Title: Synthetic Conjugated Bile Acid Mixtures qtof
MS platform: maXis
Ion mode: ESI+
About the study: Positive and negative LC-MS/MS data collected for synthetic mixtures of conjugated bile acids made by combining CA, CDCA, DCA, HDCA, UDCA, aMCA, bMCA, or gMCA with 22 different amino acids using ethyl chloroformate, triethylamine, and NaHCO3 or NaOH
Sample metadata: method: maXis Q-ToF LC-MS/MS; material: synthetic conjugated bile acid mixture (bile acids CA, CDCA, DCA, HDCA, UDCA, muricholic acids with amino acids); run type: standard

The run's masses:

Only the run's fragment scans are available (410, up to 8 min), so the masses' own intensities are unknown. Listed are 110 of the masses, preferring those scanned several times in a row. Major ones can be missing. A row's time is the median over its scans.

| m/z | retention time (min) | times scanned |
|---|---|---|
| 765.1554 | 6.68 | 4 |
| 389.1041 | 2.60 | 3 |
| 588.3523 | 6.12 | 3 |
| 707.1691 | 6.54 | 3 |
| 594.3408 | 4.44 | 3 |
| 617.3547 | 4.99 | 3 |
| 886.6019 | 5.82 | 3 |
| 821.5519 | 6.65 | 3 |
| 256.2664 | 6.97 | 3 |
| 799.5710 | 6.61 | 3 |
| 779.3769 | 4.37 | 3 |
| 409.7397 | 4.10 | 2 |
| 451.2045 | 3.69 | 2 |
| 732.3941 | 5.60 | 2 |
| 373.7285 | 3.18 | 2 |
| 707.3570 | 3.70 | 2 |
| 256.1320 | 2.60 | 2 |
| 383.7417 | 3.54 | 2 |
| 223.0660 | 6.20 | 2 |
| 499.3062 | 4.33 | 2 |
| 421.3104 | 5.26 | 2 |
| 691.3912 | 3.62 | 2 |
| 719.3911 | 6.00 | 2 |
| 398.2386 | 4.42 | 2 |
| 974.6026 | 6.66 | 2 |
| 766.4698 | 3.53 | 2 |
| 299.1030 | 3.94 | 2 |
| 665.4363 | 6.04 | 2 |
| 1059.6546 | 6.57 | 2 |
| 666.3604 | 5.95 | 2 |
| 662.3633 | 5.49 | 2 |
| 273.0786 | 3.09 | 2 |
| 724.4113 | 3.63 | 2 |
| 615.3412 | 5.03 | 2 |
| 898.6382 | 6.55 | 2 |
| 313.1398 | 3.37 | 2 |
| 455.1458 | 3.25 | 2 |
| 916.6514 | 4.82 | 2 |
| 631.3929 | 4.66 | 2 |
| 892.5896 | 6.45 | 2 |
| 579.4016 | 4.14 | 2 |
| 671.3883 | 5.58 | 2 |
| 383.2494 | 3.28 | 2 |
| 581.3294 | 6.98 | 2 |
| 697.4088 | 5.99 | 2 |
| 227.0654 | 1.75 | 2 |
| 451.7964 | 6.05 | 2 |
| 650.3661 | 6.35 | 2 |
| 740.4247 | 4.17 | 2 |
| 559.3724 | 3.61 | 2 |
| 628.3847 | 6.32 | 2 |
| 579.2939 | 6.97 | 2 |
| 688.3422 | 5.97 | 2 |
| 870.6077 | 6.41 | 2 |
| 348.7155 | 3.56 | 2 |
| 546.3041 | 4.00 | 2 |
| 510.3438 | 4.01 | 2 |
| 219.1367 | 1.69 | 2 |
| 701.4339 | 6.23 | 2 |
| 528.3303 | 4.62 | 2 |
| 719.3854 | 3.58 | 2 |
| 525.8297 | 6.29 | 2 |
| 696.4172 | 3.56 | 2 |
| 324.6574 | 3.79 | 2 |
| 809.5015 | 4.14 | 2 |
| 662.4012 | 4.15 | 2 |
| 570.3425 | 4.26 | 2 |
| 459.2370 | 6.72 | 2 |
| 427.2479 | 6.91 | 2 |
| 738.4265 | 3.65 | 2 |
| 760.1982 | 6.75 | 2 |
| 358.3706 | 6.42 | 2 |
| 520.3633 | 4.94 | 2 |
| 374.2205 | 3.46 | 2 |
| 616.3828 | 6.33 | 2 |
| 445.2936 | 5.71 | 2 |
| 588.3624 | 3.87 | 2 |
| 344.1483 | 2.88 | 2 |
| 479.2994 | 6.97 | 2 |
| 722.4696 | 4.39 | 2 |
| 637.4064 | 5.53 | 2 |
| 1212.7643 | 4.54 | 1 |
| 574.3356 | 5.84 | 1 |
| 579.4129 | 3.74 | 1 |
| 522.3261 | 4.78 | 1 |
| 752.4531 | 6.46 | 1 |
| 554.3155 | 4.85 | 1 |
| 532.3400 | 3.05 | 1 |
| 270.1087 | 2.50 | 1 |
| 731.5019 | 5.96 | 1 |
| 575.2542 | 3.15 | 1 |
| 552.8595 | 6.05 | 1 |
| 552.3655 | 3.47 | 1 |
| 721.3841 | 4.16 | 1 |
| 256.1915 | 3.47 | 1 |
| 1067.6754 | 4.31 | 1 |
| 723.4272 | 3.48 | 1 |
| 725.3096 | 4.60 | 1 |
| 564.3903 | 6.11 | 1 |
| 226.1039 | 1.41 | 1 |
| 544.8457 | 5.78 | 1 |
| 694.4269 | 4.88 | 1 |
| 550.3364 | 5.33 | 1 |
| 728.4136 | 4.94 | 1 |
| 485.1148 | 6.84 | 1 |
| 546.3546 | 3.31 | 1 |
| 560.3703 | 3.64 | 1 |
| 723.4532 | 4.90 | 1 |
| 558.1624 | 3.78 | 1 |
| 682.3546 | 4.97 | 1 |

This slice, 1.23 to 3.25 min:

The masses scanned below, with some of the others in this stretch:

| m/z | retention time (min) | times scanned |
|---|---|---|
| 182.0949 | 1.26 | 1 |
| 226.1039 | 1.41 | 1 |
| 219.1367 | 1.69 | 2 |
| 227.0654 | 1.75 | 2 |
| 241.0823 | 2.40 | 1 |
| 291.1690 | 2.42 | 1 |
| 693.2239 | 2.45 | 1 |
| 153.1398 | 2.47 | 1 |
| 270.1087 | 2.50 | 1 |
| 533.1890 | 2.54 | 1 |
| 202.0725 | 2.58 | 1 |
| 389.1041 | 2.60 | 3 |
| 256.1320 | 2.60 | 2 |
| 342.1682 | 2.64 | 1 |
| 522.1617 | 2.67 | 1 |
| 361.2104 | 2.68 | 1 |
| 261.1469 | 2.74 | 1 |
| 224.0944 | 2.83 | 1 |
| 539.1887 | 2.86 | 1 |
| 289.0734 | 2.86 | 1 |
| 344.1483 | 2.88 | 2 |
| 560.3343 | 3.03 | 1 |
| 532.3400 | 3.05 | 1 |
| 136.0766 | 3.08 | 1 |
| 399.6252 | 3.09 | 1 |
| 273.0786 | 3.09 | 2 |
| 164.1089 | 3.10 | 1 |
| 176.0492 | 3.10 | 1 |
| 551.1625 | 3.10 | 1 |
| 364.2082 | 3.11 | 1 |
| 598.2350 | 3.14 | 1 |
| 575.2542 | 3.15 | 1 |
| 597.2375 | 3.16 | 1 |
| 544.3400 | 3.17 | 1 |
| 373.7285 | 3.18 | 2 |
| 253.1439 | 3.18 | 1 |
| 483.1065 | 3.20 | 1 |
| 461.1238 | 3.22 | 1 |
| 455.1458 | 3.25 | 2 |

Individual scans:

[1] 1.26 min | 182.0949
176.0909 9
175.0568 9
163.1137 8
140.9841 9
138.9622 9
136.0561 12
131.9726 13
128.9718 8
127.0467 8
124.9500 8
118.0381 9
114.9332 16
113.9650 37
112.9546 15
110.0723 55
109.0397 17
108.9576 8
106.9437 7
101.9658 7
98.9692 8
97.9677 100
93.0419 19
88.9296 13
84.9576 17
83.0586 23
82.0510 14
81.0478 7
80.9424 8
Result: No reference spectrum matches. No formula scored well.

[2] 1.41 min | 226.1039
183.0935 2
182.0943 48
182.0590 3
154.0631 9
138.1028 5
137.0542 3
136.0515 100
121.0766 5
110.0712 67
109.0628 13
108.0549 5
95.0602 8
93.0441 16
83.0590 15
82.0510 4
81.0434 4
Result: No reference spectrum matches. No formula scored well.

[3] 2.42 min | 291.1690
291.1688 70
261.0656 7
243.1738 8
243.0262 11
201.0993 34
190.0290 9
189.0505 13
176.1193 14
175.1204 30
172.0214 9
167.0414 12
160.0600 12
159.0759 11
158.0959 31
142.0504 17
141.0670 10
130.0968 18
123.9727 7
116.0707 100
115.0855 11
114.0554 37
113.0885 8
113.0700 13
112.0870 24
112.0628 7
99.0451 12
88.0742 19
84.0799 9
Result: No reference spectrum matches. No formula scored well. Small ions: 142.0504 C6H8NO3+, 116.0707 C5H10NO2+, 114.0554 C5H8NO2+, 112.0870 C5H10N3+, 99.0451 C5H7O2+.

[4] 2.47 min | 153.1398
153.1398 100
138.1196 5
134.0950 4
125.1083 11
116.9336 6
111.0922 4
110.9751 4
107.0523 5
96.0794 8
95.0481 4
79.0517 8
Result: Tentative composition C9H17N2+.

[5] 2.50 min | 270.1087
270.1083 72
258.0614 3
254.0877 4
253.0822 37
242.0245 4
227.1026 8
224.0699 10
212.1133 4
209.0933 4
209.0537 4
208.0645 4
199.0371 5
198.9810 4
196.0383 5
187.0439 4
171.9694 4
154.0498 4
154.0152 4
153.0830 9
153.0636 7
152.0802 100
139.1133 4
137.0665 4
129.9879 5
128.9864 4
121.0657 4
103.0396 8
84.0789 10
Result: C11H16N3O5+ fits the precursor's mass; [M+H]+ of C11H15N3O5. Structure not assigned.
Peak formulas, by exact mass:
  103.0396 C4H7O3+ (loss of C7H9N3O2)
  139.1133 C9H15O+ (loss of C2HN3O4)
  154.0152 C6H4NO4+ (loss of C5H12N2O)
  154.0498 C7H8NO3+ (loss of C4H8N2O2)
  199.0371 C7H7N2O5+ (loss of C4H9N)
  227.1026 C10H15N2O4+ (loss of HNCO)
  253.0822 C11H13N2O5+ (loss of NH3)
  270.1083 C11H16N3O5+ (precursor)

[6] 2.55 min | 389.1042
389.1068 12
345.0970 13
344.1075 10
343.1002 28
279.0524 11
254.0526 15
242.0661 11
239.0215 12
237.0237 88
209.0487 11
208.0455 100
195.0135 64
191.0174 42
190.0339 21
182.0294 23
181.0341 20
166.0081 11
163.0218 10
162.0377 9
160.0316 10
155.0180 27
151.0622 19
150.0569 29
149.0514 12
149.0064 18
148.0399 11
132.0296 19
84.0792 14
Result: Reads as calcium adduct ion (CaC11H27NO9S+).

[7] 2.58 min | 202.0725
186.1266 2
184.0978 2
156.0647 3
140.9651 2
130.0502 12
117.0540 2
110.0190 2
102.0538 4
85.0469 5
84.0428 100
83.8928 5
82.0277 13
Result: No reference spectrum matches. No formula scored well. Small ions: 130.0502 C5H8NO3+.

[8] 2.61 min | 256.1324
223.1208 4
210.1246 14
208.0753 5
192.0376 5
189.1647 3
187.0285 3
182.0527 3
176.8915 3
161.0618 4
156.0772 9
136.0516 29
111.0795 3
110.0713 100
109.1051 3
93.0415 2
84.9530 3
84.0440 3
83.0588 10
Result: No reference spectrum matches. Candidate ion formulas, none certain: C8H22N3O4S+ 0.28. Small ions: 110.0713 C5H8N3+. Often a marker: 110.0713 (histidine immonium); isomers are possible.

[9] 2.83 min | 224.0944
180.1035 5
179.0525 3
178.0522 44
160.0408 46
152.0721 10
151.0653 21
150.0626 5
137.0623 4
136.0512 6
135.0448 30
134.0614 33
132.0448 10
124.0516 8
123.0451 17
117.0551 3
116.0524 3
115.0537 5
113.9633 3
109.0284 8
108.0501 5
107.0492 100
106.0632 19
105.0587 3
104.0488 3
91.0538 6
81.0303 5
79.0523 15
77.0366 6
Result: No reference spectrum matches. No formula scored well. Mass differences fit C2H6O to 178.0522. Small ions: 152.0721 C8H10NO2+, 123.0451 C7H7O2+.

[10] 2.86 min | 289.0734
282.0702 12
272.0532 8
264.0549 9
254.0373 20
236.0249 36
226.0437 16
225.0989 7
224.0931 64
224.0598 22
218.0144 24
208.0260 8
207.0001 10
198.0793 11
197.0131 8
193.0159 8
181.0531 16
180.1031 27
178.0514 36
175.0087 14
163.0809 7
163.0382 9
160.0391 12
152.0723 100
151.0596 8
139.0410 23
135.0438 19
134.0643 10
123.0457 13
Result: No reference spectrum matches. No formula scored well. Mass differences fit H2O + NH3 to 254.0373. Small ions: 152.0723 C8H10NO2+, 123.0457 C7H7O2+.

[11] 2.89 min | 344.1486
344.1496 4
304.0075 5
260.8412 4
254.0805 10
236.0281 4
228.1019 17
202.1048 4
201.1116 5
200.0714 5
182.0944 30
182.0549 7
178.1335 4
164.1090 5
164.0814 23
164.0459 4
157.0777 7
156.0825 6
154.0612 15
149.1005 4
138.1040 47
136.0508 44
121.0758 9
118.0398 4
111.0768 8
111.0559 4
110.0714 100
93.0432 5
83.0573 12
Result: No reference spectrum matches. No formula scored well. Small ions: 164.1090 C10H14NO+, 156.0825 C11H10N+, 154.0612 C6H8N3O2+, 110.0714 C5H8N3+. Often a marker: 110.0714 (histidine immonium); isomers are possible.

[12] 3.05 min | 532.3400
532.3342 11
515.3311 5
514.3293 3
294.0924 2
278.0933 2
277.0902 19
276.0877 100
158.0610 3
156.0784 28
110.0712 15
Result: Tentative composition C29H46N3O6+. This scan alone may not settle the call.
Peak formulas, by exact mass:
  110.0712 C5H8N3+
  156.0784 C6H10N3O2+
  276.0877 C14H14NO5+

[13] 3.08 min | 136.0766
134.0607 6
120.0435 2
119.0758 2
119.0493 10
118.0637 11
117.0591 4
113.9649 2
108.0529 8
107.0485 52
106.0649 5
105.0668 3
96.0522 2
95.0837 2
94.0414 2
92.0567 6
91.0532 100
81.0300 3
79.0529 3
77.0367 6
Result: Ion formula C8H10NO+; adduct and structure open. This scan alone may not settle the call.

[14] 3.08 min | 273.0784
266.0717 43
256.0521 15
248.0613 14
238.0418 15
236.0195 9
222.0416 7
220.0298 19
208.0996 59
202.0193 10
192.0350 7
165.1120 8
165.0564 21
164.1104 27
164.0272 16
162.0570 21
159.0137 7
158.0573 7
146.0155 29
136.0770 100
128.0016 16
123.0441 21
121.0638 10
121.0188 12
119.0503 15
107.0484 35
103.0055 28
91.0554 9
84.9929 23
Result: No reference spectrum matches. No formula scored well. Mass differences fit NH3 to 256.0521, H2O + NH3 to 238.0418. Small ions: 91.0554 C7H7+.

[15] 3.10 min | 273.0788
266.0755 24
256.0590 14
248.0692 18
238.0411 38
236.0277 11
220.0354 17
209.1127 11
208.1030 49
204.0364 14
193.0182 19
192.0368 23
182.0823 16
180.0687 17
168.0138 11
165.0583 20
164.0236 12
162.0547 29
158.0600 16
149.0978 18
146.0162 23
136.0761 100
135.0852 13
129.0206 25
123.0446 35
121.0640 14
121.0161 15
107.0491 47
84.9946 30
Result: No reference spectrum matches. No formula scored well.

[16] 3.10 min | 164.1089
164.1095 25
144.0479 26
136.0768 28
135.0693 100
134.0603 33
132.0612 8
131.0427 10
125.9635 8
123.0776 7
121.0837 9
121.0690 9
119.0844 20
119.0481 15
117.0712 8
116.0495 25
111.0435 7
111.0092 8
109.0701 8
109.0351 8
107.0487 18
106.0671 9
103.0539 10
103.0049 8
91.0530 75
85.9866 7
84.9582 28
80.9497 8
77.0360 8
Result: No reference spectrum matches. No formula scored well. Small ions: 136.0768 C8H10NO+, 117.0712 C9H9+. Often a marker: 136.0768 (tyrosine immonium); isomers are possible.

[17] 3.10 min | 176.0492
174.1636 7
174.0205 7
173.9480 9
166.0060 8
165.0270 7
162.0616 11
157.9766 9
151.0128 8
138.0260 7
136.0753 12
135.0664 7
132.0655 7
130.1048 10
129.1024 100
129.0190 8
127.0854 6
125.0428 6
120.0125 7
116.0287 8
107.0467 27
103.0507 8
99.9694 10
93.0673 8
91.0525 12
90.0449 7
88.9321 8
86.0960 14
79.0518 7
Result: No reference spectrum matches. No formula scored well. Small ions: 103.0507 C3H7N2O2+.

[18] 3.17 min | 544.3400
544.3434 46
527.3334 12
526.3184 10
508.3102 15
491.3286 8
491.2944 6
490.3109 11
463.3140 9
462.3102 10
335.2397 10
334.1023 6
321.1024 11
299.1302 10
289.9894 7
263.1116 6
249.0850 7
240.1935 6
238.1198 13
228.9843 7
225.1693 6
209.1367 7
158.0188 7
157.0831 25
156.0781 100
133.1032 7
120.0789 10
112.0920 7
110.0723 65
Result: Tentative composition C30H46N3O6+.
Peak formulas, by exact mass:
  110.0723 C5H8N3+
  156.0781 C6H10N3O2+
  238.1198 C11H16N3O3+
  299.1302 C18H19O4+
  335.2397 C24H31O+
  462.3102 C26H42N2O5+•
  490.3109 C30H40N3O3+ (loss of 3 H2O)
  491.2944 C30H39N2O4+ (loss of 2 H2O + NH3)
  544.3434 C30H46N3O6+ (precursor)

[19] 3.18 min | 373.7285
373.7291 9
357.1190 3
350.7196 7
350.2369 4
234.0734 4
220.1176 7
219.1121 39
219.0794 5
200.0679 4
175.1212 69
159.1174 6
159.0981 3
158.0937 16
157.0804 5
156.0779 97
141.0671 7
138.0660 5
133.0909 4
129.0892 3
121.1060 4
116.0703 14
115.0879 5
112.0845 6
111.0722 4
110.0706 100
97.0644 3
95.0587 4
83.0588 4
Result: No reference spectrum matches. No formula scored well. Small ions: 159.1174 C12H15+, 116.0703 C5H10NO2+, 115.0879 C5H11N2O+.

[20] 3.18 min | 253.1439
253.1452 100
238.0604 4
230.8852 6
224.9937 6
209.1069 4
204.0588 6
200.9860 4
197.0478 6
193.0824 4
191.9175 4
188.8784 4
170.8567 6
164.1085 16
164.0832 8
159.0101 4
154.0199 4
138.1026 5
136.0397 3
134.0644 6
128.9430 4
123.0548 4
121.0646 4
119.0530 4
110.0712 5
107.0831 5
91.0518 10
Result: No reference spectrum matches. No formula scored well. Small ions: 138.1026 C7H12N3+, 110.0712 C5H8N3+. Often a marker: 110.0712 (histidine immonium); isomers are possible.

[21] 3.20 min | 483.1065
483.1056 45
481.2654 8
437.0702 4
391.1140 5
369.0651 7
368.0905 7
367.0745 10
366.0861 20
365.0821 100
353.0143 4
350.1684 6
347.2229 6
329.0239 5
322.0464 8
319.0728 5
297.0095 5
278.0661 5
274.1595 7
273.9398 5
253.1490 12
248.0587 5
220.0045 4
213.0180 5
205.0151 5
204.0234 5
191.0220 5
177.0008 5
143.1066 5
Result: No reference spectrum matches. Candidate ion formulas, none certain: C20H23N2O10S+ 0.09.

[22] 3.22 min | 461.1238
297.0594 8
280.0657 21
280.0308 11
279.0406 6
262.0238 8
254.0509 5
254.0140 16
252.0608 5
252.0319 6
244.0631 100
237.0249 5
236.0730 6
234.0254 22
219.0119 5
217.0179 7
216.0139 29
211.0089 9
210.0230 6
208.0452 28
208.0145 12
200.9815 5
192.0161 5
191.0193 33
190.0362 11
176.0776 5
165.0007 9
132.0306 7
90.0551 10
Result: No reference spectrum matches. Candidate ion formulas, none certain: C18H25N2O10S+ 0.11. Small ions: 90.0551 C3H8NO2+.

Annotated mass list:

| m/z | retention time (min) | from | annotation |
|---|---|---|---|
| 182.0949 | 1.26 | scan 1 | unknown |
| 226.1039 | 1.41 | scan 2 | unknown |
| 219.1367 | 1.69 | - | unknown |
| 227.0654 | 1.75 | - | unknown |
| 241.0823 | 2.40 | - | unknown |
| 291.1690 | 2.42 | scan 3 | unknown |
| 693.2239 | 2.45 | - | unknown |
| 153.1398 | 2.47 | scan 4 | tentatively C9H17N2+ |
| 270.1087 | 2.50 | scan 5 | probably C11H15N3O5 [M+H]+ |
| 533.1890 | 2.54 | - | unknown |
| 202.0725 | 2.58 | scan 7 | unknown |
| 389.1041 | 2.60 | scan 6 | probably a calcium adduct ion |
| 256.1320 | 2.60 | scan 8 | unknown |
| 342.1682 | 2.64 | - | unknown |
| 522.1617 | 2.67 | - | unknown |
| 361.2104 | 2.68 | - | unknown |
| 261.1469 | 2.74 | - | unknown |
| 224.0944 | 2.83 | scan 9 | unknown |
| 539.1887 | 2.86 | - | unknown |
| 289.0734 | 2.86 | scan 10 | unknown |
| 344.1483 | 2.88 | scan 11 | unknown |
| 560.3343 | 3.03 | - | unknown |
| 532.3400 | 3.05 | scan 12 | tentatively C29H46N3O6+ |
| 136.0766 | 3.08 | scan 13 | probably C8H10NO+ |
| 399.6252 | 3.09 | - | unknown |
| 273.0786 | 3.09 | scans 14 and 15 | unknown |
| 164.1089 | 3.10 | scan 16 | unknown |
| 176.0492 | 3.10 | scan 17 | unknown |
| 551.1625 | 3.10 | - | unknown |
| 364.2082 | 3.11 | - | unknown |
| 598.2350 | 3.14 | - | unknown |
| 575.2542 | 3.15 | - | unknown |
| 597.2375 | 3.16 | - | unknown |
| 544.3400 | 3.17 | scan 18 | tentatively C30H46N3O6+ |
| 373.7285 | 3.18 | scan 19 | unknown |
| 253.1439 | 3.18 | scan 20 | unknown |
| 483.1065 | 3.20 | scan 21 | unknown |
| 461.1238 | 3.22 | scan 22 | unknown |
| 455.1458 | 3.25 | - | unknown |